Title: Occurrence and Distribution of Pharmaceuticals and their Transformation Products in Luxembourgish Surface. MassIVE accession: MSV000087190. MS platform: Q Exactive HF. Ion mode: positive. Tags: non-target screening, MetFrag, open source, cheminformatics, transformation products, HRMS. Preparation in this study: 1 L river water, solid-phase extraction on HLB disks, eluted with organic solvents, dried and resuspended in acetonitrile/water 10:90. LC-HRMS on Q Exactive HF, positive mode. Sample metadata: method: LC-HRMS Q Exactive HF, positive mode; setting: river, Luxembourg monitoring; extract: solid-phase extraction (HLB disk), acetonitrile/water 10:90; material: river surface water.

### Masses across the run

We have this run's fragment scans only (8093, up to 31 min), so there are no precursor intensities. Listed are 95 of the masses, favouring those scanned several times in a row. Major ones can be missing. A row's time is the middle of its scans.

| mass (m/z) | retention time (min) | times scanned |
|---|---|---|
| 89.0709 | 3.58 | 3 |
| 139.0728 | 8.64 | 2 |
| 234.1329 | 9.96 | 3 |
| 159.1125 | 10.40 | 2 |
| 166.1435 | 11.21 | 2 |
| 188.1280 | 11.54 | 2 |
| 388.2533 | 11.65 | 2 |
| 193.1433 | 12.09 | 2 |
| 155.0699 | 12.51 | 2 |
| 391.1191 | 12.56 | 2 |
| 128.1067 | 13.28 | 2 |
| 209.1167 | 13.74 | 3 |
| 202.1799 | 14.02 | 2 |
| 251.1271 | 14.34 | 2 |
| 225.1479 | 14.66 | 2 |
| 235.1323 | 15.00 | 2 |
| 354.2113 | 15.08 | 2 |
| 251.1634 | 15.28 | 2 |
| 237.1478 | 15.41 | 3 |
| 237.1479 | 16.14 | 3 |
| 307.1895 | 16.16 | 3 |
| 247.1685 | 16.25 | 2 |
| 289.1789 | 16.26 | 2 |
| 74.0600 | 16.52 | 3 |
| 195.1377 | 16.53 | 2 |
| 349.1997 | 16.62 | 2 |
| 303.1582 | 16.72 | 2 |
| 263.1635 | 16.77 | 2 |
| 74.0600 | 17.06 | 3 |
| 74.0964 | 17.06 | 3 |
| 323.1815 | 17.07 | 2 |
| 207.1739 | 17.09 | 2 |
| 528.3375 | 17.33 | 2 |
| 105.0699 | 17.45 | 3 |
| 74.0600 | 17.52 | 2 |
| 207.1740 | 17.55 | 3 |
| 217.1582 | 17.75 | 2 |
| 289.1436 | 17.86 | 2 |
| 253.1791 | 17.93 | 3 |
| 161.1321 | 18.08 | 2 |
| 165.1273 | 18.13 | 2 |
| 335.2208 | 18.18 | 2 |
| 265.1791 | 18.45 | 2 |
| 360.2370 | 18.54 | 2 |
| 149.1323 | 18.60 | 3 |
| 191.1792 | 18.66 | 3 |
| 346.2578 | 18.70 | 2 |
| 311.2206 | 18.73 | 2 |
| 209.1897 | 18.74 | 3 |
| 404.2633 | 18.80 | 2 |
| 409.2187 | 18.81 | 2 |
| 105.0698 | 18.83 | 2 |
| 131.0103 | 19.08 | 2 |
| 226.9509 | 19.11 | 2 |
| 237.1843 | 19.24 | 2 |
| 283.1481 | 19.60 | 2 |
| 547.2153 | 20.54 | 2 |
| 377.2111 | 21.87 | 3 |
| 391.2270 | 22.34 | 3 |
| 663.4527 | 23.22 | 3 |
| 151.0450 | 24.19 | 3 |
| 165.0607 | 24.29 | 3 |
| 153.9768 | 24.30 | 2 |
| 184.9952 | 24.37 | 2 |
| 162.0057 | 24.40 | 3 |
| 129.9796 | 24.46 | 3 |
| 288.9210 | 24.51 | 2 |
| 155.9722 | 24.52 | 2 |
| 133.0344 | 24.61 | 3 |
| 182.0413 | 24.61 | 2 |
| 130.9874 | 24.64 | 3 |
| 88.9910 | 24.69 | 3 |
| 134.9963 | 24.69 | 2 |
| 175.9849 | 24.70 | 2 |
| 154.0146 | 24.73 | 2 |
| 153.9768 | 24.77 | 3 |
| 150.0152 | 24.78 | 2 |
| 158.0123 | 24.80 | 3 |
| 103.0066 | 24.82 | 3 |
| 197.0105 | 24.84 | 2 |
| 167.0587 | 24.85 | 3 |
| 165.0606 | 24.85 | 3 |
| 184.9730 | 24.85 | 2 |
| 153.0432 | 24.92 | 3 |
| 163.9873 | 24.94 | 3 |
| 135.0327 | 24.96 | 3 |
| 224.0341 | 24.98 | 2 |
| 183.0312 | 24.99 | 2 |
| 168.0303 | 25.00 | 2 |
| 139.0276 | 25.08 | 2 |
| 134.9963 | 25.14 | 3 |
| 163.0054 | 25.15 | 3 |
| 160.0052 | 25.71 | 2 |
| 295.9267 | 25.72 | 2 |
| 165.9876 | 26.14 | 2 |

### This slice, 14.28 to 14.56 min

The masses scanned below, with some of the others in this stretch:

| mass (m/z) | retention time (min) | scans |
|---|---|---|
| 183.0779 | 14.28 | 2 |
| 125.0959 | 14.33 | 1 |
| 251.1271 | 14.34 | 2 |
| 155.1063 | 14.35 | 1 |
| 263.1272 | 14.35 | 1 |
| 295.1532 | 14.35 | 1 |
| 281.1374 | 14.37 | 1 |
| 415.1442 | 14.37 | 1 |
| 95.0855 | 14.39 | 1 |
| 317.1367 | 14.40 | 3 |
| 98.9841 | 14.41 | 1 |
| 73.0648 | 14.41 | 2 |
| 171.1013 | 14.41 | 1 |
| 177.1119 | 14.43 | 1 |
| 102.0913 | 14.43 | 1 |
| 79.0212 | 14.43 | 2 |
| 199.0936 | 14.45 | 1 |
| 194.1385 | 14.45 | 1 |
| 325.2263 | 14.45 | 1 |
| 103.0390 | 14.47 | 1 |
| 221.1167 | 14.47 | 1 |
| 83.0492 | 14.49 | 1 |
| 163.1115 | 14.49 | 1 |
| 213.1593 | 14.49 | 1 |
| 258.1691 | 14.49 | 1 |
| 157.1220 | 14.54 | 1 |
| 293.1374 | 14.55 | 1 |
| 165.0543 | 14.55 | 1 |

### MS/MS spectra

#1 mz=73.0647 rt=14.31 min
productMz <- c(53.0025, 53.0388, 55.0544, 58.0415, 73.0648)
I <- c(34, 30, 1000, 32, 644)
C4H9O+; most likely C4H8O as [M+H]+. No structure assigned. Class: Organooxygen compounds.
Possible structures for C4H8O [M+H]+ (probability): Butanone, CCC(C)=O, p=47% | 2-methylpropanal, CC(C)C=O, p=11% | something else, p=42%
Peak assignments: m/z 55.0544 C4H7+ | m/z 73.0648 C4H9O+ precursor

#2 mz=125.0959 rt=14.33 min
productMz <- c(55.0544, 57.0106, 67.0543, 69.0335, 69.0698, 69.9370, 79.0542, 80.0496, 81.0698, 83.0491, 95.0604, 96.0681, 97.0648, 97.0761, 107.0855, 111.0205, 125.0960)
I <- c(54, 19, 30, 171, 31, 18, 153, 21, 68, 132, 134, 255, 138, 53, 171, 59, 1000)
The ion is C8H13O+.
Peak assignments: m/z 55.0544 C4H7+ | m/z 67.0543 C5H7+ | m/z 69.0335 C4H5O+ | m/z 69.0698 C5H9+ | m/z 79.0542 C6H7+ | m/z 81.0698 C6H9+ | m/z 83.0491 C5H7O+ | m/z 97.0648 C6H9O+ | m/z 107.0855 C8H11+ | m/z 125.0960 C8H13O+ precursor

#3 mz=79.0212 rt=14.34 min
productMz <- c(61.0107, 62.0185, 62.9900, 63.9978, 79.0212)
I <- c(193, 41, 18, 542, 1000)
C2H6OS, seen as [M+H]+; assigned to Dimethyl sulfoxide, C[S+](C)[O-].
Possible structures for C2H6OS [M+H]+ (probability): Dimethyl sulfoxide, C[S+](C)[O-], p=90% | something else, p=10%
Peak assignments: m/z 61.0107 C2H5S+ | m/z 79.0212 C2H7OS+ precursor

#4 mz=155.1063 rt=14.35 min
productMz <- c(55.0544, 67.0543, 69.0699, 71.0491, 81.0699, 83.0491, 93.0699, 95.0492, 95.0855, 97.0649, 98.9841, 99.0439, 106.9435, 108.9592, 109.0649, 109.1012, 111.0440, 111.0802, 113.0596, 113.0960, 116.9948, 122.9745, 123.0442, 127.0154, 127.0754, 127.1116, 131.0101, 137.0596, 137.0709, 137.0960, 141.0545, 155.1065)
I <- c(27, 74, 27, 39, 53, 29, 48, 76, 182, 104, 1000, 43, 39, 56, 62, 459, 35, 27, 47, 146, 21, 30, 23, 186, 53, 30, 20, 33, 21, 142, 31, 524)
C9H15O2+; most likely C9H14O2 as [M+H]+. No structure assigned.

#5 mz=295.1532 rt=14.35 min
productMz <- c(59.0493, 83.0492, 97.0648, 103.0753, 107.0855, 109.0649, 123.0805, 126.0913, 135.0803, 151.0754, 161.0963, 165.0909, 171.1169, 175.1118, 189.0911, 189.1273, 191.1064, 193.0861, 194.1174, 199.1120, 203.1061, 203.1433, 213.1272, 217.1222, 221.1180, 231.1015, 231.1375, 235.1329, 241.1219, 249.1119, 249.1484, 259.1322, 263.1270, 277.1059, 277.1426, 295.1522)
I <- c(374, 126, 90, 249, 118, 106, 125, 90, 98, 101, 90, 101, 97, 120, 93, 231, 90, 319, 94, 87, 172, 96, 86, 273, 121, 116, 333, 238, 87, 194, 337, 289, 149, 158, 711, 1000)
C16H23O5+; most likely C16H22O5 as [M+H]+. No structure assigned.
Peak assignments: m/z 59.0493 C3H7O+ | m/z 83.0492 C5H7O+ | m/z 97.0648 C6H9O+ | m/z 103.0753 C5H11O2+ | m/z 107.0855 C8H11+ | m/z 109.0649 C7H9O+ | m/z 123.0805 C8H11O+ | m/z 135.0803 C9H11O+ | m/z 151.0754 C9H11O2+ | m/z 161.0963 C11H13O+ | m/z 165.0909 C10H13O2+ | m/z 171.1169 C13H15+ | m/z 175.1118 C12H15O+ | m/z 189.0911 C12H13O2+ | m/z 189.1273 C13H17O+ | m/z 191.1064 C12H15O2+ | m/z 193.0861 C11H13O3+ | m/z 199.1120 C14H15O+ | m/z 203.1061 C13H15O2+ | m/z 203.1433 C14H19O+ | m/z 213.1272 C15H17O+ | m/z 217.1222 C14H17O2+ | m/z 221.1180 C13H17O3+ | m/z 231.1015 C14H15O3+ | m/z 231.1375 C15H19O2+ | m/z 235.1329 C14H19O3+ | m/z 241.1219 C16H17O2+ | m/z 249.1119 C14H17O4+ | m/z 249.1484 C15H21O3+ | m/z 259.1322 C16H19O3+ | m/z 263.1270 C15H19O4+ | m/z 277.1426 C16H21O4+ | m/z 295.1522 C16H23O5+ precursor

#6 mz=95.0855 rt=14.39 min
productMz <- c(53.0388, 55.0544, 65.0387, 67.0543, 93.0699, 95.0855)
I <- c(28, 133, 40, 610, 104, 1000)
The ion is C7H11+.
Peak assignments: m/z 53.0388 C4H5+ | m/z 55.0544 C4H7+ | m/z 65.0387 C5H5+ | m/z 67.0543 C5H7+ | m/z 95.0855 C7H11+ precursor

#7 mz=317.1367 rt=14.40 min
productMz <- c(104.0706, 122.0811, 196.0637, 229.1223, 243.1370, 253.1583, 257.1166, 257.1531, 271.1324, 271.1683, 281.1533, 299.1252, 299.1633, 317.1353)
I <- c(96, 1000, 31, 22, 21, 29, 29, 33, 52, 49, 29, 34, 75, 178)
Best ion formula, uncertain: C16H22NaO5+. Another ion of the same compound would help confirm this. Some main peaks are unassigned, so the spectrum may be mixed.

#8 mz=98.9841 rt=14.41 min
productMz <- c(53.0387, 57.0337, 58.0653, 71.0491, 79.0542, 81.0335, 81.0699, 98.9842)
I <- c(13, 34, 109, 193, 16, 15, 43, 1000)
No confident match or formula.

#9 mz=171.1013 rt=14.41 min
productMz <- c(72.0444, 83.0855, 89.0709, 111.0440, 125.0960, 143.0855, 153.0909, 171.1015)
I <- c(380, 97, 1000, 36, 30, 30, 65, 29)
The ion is C9H15O3+. This scan alone may not settle the call.

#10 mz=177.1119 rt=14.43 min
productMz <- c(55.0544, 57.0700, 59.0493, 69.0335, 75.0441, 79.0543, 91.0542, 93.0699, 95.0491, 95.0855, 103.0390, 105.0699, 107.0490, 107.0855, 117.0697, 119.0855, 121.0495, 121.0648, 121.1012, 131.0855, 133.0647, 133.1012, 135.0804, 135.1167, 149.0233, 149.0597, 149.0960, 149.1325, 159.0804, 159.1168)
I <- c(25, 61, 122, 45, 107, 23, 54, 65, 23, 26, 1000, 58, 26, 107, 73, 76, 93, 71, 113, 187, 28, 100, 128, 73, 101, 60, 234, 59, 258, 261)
C8H17O4+; most likely C8H16O4 as [M+H]+. No structure assigned.

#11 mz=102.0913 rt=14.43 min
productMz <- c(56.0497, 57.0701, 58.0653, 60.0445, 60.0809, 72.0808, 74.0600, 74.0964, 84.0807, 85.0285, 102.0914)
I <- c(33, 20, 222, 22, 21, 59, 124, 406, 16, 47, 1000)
The ion is C5H12NO+.
Peak assignments: m/z 56.0497 C3H6N+ | m/z 57.0701 C4H9+ | m/z 58.0653 C3H8N+ | m/z 60.0445 C2H6NO+ | m/z 60.0809 C3H10N+ | m/z 72.0808 C4H10N+ | m/z 74.0600 C3H8NO+ | m/z 74.0964 C4H12N+ | m/z 102.0914 C5H12NO+ precursor

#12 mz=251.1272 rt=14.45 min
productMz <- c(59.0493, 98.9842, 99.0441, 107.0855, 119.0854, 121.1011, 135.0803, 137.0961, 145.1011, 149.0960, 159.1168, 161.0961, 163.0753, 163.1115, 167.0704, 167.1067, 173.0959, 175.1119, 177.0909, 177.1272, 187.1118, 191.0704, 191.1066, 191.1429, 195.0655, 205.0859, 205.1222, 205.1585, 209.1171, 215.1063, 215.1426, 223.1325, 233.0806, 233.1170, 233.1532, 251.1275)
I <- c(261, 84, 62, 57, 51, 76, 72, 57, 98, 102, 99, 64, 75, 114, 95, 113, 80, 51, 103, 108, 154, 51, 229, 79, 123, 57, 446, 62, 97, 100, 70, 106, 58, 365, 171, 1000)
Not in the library, but it fragments like Terrecyclic Acid (C=C1C(=O)CC2C3CCC(C(=O)O)C12CC3(C)C) offset by +1.9793 = +O -CH2. Likely C14H18O4, observed as [M+H]+. Treat the relationship as a lead only.
Peak assignments: m/z 107.0855 C8H11+ | m/z 119.0854 C9H11+ | m/z 121.1011 C9H13+ | m/z 135.0803 C9H11O+ | m/z 137.0961 C9H13O+ | m/z 145.1011 C11H13+ | m/z 149.0960 C10H13O+ | m/z 159.1168 C12H15+ | m/z 161.0961 C11H13O+ | m/z 163.0753 C10H11O2+ | m/z 163.1115 C11H15O+ | m/z 167.0704 C9H11O3+ | m/z 173.0959 C12H13O+ | m/z 175.1119 C12H15O+ | m/z 177.0909 C11H13O2+ | m/z 177.1272 C12H17O+ | m/z 187.1118 C13H15O+ | m/z 191.1066 C12H15O2+ | m/z 195.0655 C10H11O4+ | m/z 205.1222 C13H17O2+ | m/z 209.1171 C12H17O3+ | m/z 215.1063 C14H15O2+ | m/z 223.1325 C13H19O3+ | m/z 233.1170 C14H17O3+ | m/z 251.1275 C14H19O4+ precursor

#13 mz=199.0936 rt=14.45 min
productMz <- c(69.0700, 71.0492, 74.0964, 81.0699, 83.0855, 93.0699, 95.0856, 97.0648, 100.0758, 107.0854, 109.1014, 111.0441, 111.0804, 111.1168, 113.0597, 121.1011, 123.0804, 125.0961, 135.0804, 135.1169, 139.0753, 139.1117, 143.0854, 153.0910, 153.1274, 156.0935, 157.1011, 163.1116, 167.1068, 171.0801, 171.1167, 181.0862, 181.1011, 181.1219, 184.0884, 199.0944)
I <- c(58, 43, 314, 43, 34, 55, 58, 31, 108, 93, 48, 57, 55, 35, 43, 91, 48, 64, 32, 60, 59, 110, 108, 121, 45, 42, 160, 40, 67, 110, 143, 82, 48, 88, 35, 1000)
Comes out with scan 10, and together they fit one molecule, C8H16O4, as [M+H]+ there and [M+Na]+ here. The ion is then C8H16NaO4+.

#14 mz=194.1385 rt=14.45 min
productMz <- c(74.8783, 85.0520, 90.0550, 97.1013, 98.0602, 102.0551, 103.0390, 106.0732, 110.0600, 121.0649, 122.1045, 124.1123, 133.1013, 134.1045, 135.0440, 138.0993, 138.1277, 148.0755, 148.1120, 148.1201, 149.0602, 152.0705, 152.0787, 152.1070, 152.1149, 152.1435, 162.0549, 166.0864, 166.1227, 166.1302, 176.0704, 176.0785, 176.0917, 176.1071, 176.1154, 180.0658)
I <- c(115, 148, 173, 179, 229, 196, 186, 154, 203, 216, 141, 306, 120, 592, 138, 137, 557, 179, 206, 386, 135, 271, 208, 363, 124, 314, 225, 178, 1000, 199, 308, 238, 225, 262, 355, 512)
The ion is C8H20NO4+. Another ion of the same compound would help confirm this.

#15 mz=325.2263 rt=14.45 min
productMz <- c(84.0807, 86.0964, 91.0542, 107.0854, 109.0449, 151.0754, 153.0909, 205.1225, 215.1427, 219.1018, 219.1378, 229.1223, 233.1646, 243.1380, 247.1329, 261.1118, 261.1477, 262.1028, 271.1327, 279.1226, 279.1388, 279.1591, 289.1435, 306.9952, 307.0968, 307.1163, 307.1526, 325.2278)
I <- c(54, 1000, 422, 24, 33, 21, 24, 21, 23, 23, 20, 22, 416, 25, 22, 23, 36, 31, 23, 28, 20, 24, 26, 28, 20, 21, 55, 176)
Likely Denatonium, CC[N+](CC)(CC(=O)Nc1c(C)cccc1C)Cc1ccccc1 (C21H29N2O, [M]+).
Possible structures for C21H29N2O [M]+ (probability): Denatonium, CC[N+](CC)(CC(=O)Nc1c(C)cccc1C)Cc1ccccc1, p=87% | something else, p=13%
Peak assignments: m/z 84.0807 C5H10N+ | m/z 86.0964 C5H12N+ | m/z 91.0542 C7H7+ benzyl/tropylium | m/z 233.1646 C14H21N2O+ | m/z 325.2278 C21H29N2O+ precursor

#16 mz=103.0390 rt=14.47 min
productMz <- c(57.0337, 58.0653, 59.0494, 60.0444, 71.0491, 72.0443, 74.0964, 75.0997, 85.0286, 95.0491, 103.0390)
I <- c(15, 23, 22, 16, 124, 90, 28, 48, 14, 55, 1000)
C4H7O3+; most likely C4H6O3 as [M+H]+. No structure assigned.

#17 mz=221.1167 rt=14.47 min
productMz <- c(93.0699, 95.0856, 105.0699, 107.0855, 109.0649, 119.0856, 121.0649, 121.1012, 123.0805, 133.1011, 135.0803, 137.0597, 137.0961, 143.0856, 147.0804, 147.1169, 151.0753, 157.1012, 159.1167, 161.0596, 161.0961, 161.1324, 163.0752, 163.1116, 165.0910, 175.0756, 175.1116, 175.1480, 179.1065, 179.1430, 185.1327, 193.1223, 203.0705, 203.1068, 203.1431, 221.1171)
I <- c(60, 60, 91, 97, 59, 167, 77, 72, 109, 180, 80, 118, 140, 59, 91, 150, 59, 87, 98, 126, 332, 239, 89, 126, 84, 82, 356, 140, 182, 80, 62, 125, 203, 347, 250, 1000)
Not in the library, but it fragments like Eremofortin B (C=C(C)C1CC2(C)C(=CC1=O)C1OC1C(O)C2C) offset by -28.0313 = -C2H4. So [M+H]+ of C13H16O3. The formula is firmer than the structure.
Peak assignments: m/z 93.0699 C7H9+ | m/z 95.0856 C7H11+ | m/z 105.0699 C8H9+ | m/z 107.0855 C8H11+ | m/z 109.0649 C7H9O+ | m/z 119.0856 C9H11+ | m/z 121.0649 C8H9O+ | m/z 121.1012 C9H13+ | m/z 123.0805 C8H11O+ | m/z 133.1011 C10H13+ | m/z 135.0803 C9H11O+ | m/z 137.0597 C8H9O2+ | m/z 137.0961 C9H13O+ | m/z 143.0856 C11H11+ | m/z 147.0804 C10H11O+ | m/z 147.1169 C11H15+ | m/z 151.0753 C9H11O2+ | m/z 157.1012 C12H13+ | m/z 159.1167 C12H15+ | m/z 161.0596 C10H9O2+ | m/z 161.0961 C11H13O+ | m/z 163.0752 C10H11O2+ | m/z 163.1116 C11H15O+ | m/z 175.1116 C12H15O+ | m/z 179.1065 C11H15O2+ | m/z 193.1223 C12H17O2+ | m/z 203.1068 C13H15O2+ | m/z 221.1171 C13H17O3+ precursor

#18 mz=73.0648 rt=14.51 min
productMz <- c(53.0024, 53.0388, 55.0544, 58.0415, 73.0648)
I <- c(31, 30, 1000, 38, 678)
C4H9O+; most likely C4H8O as [M+H]+. No structure assigned.
Possible structures for C4H8O [M+H]+ (probability): Butanone, CCC(C)=O, p=47% | 2-methylpropanal, CC(C)C=O, p=11% | something else, p=42%
Peak assignments: m/z 55.0544 C4H7+ | m/z 73.0648 C4H9O+ precursor

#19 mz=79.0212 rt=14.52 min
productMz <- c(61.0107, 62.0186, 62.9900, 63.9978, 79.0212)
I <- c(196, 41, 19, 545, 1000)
C2H6OS, seen as [M+H]+; assigned to Dimethyl sulfoxide, C[S+](C)[O-].
Possible structures for C2H6OS [M+H]+ (probability): Dimethyl sulfoxide, C[S+](C)[O-], p=90% | something else, p=10%
Peak assignments: m/z 61.0107 C2H5S+ | m/z 79.0212 C2H7OS+ precursor

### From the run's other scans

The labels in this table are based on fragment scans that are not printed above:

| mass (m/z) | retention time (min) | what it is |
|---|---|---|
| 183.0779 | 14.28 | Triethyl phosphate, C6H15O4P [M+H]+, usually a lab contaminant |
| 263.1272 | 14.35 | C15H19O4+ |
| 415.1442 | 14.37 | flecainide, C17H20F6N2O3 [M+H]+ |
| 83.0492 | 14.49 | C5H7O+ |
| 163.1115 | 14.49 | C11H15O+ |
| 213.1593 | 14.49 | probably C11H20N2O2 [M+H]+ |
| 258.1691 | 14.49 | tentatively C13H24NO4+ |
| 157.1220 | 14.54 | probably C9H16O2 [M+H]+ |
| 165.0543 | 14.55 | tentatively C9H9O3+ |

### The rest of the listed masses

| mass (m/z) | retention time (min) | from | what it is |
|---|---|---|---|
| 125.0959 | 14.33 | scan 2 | C8H13O+ |
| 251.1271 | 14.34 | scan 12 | probably C14H18O4 [M+H]+ |
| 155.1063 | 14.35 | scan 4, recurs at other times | probably C9H14O2 [M+H]+ (perhaps background, or a peak's tail) |
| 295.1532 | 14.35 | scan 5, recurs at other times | probably C16H22O5 [M+H]+ (perhaps background, or a peak's tail) |
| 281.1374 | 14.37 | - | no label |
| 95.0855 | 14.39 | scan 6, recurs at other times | C7H11+ (perhaps background, or a peak's tail) |
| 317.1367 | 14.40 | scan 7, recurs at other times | tentatively C16H22NaO5+ (the spectrum may be mixed) (perhaps background, or a peak's tail) |
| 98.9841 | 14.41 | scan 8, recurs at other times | no label (perhaps background, or a peak's tail) |
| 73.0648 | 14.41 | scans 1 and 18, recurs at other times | probably C4H8O [M+H]+ (perhaps background, or a peak's tail) |
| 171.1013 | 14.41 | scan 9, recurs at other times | probably C9H15O3+ (perhaps background, or a peak's tail) |
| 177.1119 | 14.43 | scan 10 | probably C8H16O4 [M+H]+ |
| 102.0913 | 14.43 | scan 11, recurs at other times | C5H12NO+ (perhaps background, or a peak's tail) |
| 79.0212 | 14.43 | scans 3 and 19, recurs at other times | Dimethyl sulfoxide, C2H6OS [M+H]+, usually a lab contaminant (perhaps background, or a peak's tail) |
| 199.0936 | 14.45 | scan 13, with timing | probably [M+Na]+ of the molecule that gives 177.1119 (C8H16O4) |
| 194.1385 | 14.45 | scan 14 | probably C8H20NO4+ |
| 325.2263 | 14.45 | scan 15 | likely Denatonium, C21H29N2O [M]+, usually a lab contaminant |
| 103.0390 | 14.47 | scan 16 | probably C4H6O3 [M+H]+ |
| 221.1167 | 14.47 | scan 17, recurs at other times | probably C13H16O3 [M+H]+ (perhaps background, or a peak's tail) |
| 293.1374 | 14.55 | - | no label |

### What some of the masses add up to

- At 14.43 min, 2 masses probably come from one molecule, C8H16O4: 177.1119 [M+H]+ and 199.0936 [M+Na]+.